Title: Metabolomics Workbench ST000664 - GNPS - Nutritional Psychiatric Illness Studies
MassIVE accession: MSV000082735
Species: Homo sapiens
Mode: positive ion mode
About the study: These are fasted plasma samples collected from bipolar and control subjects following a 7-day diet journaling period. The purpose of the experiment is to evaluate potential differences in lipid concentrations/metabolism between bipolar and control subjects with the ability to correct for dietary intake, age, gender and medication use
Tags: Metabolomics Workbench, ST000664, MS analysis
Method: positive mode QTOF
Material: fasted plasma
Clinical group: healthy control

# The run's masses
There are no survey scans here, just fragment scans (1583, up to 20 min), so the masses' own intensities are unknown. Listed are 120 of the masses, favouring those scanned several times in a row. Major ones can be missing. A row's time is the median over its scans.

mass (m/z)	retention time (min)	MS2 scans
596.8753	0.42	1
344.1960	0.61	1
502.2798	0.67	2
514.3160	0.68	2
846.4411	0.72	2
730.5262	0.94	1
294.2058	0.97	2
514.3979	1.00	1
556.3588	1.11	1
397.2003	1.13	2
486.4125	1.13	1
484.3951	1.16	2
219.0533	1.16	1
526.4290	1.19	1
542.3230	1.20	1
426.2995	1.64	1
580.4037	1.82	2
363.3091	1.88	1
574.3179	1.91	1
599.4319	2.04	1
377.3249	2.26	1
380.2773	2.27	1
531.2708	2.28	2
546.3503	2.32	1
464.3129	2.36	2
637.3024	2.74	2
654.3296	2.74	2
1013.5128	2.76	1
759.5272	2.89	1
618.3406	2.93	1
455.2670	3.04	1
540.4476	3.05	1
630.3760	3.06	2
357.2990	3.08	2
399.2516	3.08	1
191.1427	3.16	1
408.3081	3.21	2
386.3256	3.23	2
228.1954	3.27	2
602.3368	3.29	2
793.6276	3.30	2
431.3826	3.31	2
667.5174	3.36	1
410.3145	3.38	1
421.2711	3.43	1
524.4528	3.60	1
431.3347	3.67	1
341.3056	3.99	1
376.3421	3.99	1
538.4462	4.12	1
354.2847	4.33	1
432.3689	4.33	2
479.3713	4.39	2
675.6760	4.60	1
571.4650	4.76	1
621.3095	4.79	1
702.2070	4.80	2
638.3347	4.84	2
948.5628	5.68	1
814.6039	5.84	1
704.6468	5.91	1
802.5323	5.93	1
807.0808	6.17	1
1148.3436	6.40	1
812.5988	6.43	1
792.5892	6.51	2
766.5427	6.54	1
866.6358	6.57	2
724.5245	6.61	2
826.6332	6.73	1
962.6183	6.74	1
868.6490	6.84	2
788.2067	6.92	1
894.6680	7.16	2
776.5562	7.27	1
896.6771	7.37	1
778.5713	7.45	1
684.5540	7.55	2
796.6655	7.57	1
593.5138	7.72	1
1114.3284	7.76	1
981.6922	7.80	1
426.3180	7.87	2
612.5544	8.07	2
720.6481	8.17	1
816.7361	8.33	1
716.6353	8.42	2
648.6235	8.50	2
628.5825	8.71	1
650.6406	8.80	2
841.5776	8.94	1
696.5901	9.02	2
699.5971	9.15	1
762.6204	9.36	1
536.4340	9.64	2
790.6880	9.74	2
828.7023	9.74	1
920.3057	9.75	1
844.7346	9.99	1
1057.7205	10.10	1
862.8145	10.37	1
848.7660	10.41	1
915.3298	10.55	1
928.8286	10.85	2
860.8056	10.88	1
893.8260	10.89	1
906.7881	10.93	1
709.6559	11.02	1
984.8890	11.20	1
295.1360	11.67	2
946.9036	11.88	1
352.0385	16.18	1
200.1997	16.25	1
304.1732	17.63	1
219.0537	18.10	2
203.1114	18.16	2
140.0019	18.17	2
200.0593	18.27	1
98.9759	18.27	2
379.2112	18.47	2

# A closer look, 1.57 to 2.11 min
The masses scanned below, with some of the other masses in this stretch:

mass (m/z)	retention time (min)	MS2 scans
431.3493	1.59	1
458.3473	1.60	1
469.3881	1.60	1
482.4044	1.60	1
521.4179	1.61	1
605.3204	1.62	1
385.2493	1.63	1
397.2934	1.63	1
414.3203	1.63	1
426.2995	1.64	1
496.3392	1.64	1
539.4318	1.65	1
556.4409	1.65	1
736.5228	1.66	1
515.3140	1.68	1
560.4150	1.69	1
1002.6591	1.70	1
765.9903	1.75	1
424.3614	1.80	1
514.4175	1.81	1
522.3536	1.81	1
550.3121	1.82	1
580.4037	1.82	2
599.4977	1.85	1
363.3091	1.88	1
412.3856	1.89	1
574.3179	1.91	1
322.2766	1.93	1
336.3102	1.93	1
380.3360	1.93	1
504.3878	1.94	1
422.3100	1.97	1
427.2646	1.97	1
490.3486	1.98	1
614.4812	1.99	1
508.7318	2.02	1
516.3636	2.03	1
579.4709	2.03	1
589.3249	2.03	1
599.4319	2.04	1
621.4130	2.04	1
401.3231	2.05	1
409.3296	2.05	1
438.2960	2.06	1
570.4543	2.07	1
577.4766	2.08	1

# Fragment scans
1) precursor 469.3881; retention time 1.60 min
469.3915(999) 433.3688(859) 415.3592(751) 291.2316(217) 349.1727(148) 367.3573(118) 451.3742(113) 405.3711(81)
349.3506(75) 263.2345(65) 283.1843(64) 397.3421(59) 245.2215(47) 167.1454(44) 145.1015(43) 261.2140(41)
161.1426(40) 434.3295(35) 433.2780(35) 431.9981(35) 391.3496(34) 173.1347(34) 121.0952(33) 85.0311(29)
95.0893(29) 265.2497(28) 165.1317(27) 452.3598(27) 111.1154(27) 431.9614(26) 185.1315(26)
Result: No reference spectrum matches. Ranked ion formulas (unconfirmed): C27H54N2O2P+, score 0.09. Neutral losses: 2 H2O to 433.3688, 3 H2O to 415.3592. By mass alone: 145.1015 C11H13+.

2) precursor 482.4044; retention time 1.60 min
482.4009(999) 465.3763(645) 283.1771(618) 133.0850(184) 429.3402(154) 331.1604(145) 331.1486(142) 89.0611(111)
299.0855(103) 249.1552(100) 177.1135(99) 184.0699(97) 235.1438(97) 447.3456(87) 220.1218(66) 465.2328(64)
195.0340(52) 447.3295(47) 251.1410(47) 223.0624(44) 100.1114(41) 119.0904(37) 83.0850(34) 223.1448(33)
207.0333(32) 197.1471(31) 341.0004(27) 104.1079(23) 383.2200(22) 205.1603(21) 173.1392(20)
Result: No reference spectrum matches. No formula scored well. By mass alone: 100.1114 C6H14N+, 83.0850 C6H11+.

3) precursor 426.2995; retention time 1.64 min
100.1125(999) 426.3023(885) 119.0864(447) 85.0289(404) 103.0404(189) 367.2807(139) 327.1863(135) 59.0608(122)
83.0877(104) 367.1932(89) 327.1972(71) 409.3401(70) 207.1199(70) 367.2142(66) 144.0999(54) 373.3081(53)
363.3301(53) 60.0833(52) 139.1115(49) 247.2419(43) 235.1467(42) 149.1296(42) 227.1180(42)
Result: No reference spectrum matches. No formula scored well. By mass alone: 119.0864 C9H11+, 100.1125 C6H14N+, 85.0289 C4H5O2+, 59.0608 C2H7N2+.

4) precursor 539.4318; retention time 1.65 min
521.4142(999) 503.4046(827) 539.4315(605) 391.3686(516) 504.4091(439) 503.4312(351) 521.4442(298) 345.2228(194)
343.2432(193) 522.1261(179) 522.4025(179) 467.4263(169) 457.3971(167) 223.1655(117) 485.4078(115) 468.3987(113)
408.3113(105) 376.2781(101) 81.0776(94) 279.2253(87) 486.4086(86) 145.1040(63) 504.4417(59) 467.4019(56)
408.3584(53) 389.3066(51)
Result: Ion formula probably C32H59O6+. A better scan would help confirm this.

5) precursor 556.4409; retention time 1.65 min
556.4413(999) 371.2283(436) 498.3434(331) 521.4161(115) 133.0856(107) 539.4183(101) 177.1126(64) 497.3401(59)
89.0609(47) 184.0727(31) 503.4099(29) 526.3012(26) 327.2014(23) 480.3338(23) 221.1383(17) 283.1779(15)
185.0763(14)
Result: Tentatively Octaethylene glycol monododecyl ether, CCCCCCCCCCCCOCCOCCOCCOCCOCCOCCOCCOCCO or a related isomer (C28H58O9, [M+NH4]+).
Peaks: m/z 89.0609 C4H9O2+; m/z 133.0856 C6H13O3+; m/z 177.1126 C8H17O4+; m/z 327.2014 C14H31O8+; m/z 371.2283 C16H35O9+; m/z 539.4183 C28H59O9+; m/z 556.4413 precursor

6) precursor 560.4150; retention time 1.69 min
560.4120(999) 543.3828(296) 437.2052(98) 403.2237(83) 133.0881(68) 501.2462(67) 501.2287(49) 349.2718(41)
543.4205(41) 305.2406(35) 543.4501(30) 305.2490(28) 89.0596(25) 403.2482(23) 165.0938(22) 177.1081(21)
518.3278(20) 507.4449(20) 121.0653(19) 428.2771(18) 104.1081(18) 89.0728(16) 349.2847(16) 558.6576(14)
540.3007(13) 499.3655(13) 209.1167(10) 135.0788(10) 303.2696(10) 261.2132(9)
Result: The ion is C30H58NO8+. A better scan would help confirm this.

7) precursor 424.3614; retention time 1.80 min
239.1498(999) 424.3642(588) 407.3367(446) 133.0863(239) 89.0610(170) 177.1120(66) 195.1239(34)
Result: [M+NH4]+ of C22H46O6; probably Laureth-5, CCCCCCCCCCCCOCCOCCOCCOCCOCCO or a near isomer.
Peaks: m/z 239.1498 C10H23O6+; m/z 407.3367 C22H47O6+; m/z 424.3642 precursor

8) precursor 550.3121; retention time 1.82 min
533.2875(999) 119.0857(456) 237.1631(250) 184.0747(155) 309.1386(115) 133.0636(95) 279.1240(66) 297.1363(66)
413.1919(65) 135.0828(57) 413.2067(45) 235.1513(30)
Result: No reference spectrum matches. Ranked ion formulas (unconfirmed): C32H44N3O3S+, score 0.10. Neutral losses: NH3 to 533.2875. By mass alone: 119.0857 C9H11+.

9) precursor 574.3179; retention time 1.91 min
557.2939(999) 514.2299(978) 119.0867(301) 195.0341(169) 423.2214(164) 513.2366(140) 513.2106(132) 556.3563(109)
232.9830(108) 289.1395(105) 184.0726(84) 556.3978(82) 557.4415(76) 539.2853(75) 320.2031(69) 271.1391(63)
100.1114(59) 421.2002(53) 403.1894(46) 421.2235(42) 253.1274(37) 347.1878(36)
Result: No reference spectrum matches. No formula scored well. Neutral losses: NH3 to 557.2939. By mass alone: 119.0867 C9H11+, 100.1114 C6H14N+.

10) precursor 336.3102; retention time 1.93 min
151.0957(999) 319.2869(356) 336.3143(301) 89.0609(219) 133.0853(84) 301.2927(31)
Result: [M+NH4]+ of C18H38O4; probably Triethylene Glycol Monododecyl Ether, CCCCCCCCCCCCOCCOCCOCCO or a near isomer.
Peaks: m/z 151.0957 C6H15O4+; m/z 319.2869 C18H39O4+; m/z 336.3143 precursor

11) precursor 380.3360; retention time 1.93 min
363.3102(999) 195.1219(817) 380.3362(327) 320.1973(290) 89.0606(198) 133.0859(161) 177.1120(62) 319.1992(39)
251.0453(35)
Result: [M+NH4]+ of C20H42O5; probably 3,6,9,12-Tetraoxatetracosan-1-ol, CCCCCCCCCCCCOCCOCCOCCOCCO or a near isomer. Class: Organooxygen compounds.
Peaks: m/z 195.1219 C8H19O5+; m/z 363.3102 C20H43O5+; m/z 380.3362 precursor

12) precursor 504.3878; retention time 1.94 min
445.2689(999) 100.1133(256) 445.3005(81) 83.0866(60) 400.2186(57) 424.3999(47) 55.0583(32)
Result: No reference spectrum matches. No formula scored well. By mass alone: 100.1133 C6H14N+, 83.0866 C6H11+.

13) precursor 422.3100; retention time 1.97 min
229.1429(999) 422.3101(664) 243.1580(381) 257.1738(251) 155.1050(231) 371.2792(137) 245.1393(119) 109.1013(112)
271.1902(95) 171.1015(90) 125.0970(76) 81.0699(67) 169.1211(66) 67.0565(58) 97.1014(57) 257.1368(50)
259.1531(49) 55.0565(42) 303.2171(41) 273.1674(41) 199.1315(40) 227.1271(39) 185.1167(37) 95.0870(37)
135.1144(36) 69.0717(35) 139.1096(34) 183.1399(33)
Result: Ion formula probably C21H44NO7+. This ion alone may not settle the call.

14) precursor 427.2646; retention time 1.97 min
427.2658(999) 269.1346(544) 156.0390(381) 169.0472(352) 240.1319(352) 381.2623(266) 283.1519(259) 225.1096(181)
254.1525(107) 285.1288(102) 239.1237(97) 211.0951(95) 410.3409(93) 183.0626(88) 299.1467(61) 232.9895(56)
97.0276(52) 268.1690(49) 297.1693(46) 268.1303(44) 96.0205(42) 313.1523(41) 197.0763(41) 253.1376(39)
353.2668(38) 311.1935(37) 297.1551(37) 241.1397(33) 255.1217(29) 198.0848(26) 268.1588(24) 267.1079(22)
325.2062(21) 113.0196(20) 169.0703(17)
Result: Ion formula probably C21H40NaO7+.
Peaks: m/z 97.0276 C5H5O2+; m/z 169.0472 C6H10NaO4+; m/z 183.0626 C7H12NaO4+; m/z 225.1096 C10H18NaO4+; m/z 241.1397 C11H22NaO4+; m/z 255.1217 C11H20NaO5+; m/z 269.1346 C12H22NaO5+; m/z 283.1519 C13H24NaO5+; m/z 297.1693 C14H26NaO5+; m/z 299.1467 C13H24NaO6+; m/z 353.2668 C19H38NaO4+; m/z 381.2623 C20H38NaO5+; m/z 427.2658 precursor

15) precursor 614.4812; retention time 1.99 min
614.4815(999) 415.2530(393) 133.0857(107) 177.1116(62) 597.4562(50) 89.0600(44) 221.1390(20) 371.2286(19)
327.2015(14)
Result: Ion C31H68NO10+, likely [M+NH4]+ of C31H64O10; structure open.
Peaks: m/z 89.0600 C4H9O2+; m/z 133.0857 C6H13O3+; m/z 177.1116 C8H17O4+; m/z 221.1390 C10H21O5+; m/z 371.2286 C16H35O9+; m/z 415.2530 C18H39O10+; m/z 597.4562 C31H65O10+; m/z 614.4815 precursor
Candidates for C31H64O10 [M+NH4]+, with the chance of each: 5% CCCCCCCCCCCCCOCCOCCOCCOCCOCCOCCOCCOCCOCCO; 5% CCCCCCCC(CCCCC)OCCOCCOCCOCCOCCOCCOCCOCCOCCO; 3% CCCCCCCCCCCC(C)OCCOCCOCCOCCOCCOCCOCCOCCOCCO (in silico); 87% not listed

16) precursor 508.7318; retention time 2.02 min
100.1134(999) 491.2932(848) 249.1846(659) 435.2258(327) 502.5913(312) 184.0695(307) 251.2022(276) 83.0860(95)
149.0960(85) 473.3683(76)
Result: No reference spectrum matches. No formula scored well. By mass alone: 100.1134 C6H14N+, 83.0860 C6H11+.

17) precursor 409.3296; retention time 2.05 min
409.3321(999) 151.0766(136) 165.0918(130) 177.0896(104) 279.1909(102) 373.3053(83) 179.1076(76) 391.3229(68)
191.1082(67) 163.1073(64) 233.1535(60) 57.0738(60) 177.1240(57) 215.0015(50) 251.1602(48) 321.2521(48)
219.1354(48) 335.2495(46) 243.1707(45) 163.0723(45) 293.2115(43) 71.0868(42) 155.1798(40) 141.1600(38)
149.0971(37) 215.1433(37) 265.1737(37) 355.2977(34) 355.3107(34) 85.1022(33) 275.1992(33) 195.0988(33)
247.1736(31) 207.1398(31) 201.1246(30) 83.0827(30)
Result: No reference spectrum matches. Ranked ion formulas (unconfirmed): C21H41N6O2+, score 0.12. Neutral losses: H2O to 391.3229, 3 H2O to 355.2977. By mass alone: 163.1073 C6H15N2O3+, 155.1798 C11H23+, 151.0766 C9H11O2+, 149.0971 C10H13O+, 85.1022 C6H13+, 71.0868 C5H11+.

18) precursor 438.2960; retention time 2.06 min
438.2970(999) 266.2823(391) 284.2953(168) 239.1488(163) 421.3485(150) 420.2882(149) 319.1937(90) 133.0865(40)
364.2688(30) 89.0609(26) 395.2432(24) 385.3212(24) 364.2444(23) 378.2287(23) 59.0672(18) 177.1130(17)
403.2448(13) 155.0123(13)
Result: The ion is C21H45NO6P+. A better scan would help confirm this.

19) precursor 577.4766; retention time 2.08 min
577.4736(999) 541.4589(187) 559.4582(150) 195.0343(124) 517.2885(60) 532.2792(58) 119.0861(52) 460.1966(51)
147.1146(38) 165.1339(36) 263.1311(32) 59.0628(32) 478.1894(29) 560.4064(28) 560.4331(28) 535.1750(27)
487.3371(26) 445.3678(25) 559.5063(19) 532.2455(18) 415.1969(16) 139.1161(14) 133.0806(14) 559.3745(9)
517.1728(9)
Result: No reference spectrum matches. No formula scored well. Neutral losses: 2 H2O to 541.4589. By mass alone: 119.0861 C9H11+.

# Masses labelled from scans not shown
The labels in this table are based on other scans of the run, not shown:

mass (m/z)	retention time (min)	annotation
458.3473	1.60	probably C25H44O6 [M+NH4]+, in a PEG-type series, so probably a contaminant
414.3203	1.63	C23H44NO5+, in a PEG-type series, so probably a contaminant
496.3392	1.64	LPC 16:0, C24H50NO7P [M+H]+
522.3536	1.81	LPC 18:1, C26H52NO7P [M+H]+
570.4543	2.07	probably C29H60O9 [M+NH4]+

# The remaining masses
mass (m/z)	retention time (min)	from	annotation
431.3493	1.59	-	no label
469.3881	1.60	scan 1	no label
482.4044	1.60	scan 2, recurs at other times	no label (perhaps background, or a peak's tail)
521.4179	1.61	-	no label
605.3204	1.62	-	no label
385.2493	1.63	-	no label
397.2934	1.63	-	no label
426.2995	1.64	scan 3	no label
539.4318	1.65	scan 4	tentatively C32H59O6+
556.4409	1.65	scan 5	tentatively Octaethylene glycol monododecyl ether or an isomer, C28H58O9 [M+NH4]+, usually a lab contaminant
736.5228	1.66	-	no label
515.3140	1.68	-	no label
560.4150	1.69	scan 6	probably C30H58NO8+
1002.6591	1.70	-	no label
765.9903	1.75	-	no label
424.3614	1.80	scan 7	likely Laureth-5 or an isomer, C22H46O6 [M+NH4]+, usually a lab contaminant
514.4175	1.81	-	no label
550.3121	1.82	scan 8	no label
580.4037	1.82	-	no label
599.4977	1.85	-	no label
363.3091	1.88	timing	probably [M+H]+ of the molecule that gives 380.3360 (likely 3,6,9,12-Tetraoxatetracosan-1-ol or an isomer), usually a lab contaminant
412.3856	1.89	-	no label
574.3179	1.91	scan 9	no label
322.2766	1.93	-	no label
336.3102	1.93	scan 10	likely Triethylene Glycol Monododecyl Ether or an isomer, C18H38O4 [M+NH4]+, usually a lab contaminant
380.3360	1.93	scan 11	likely 3,6,9,12-Tetraoxatetracosan-1-ol or an isomer, C20H42O5 [M+NH4]+, usually a lab contaminant
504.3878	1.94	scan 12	no label
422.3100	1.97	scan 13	tentatively C21H44NO7+
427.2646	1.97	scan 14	tentatively C21H40NaO7+
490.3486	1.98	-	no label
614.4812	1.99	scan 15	probably C31H64O10 [M+NH4]+
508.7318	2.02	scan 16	no label
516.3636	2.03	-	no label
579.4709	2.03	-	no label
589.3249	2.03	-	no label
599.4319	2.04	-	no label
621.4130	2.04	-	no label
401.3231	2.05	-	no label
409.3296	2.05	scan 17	no label
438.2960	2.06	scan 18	probably C21H45NO6P+
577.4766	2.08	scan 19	no label

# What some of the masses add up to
- At 1.93 min, 2 masses probably come from one molecule, likely 3,6,9,12-Tetraoxatetracosan-1-ol or an isomer (C20H42O5), usually a lab contaminant: 380.3360 [M+NH4]+ and 363.3091 [M+H]+.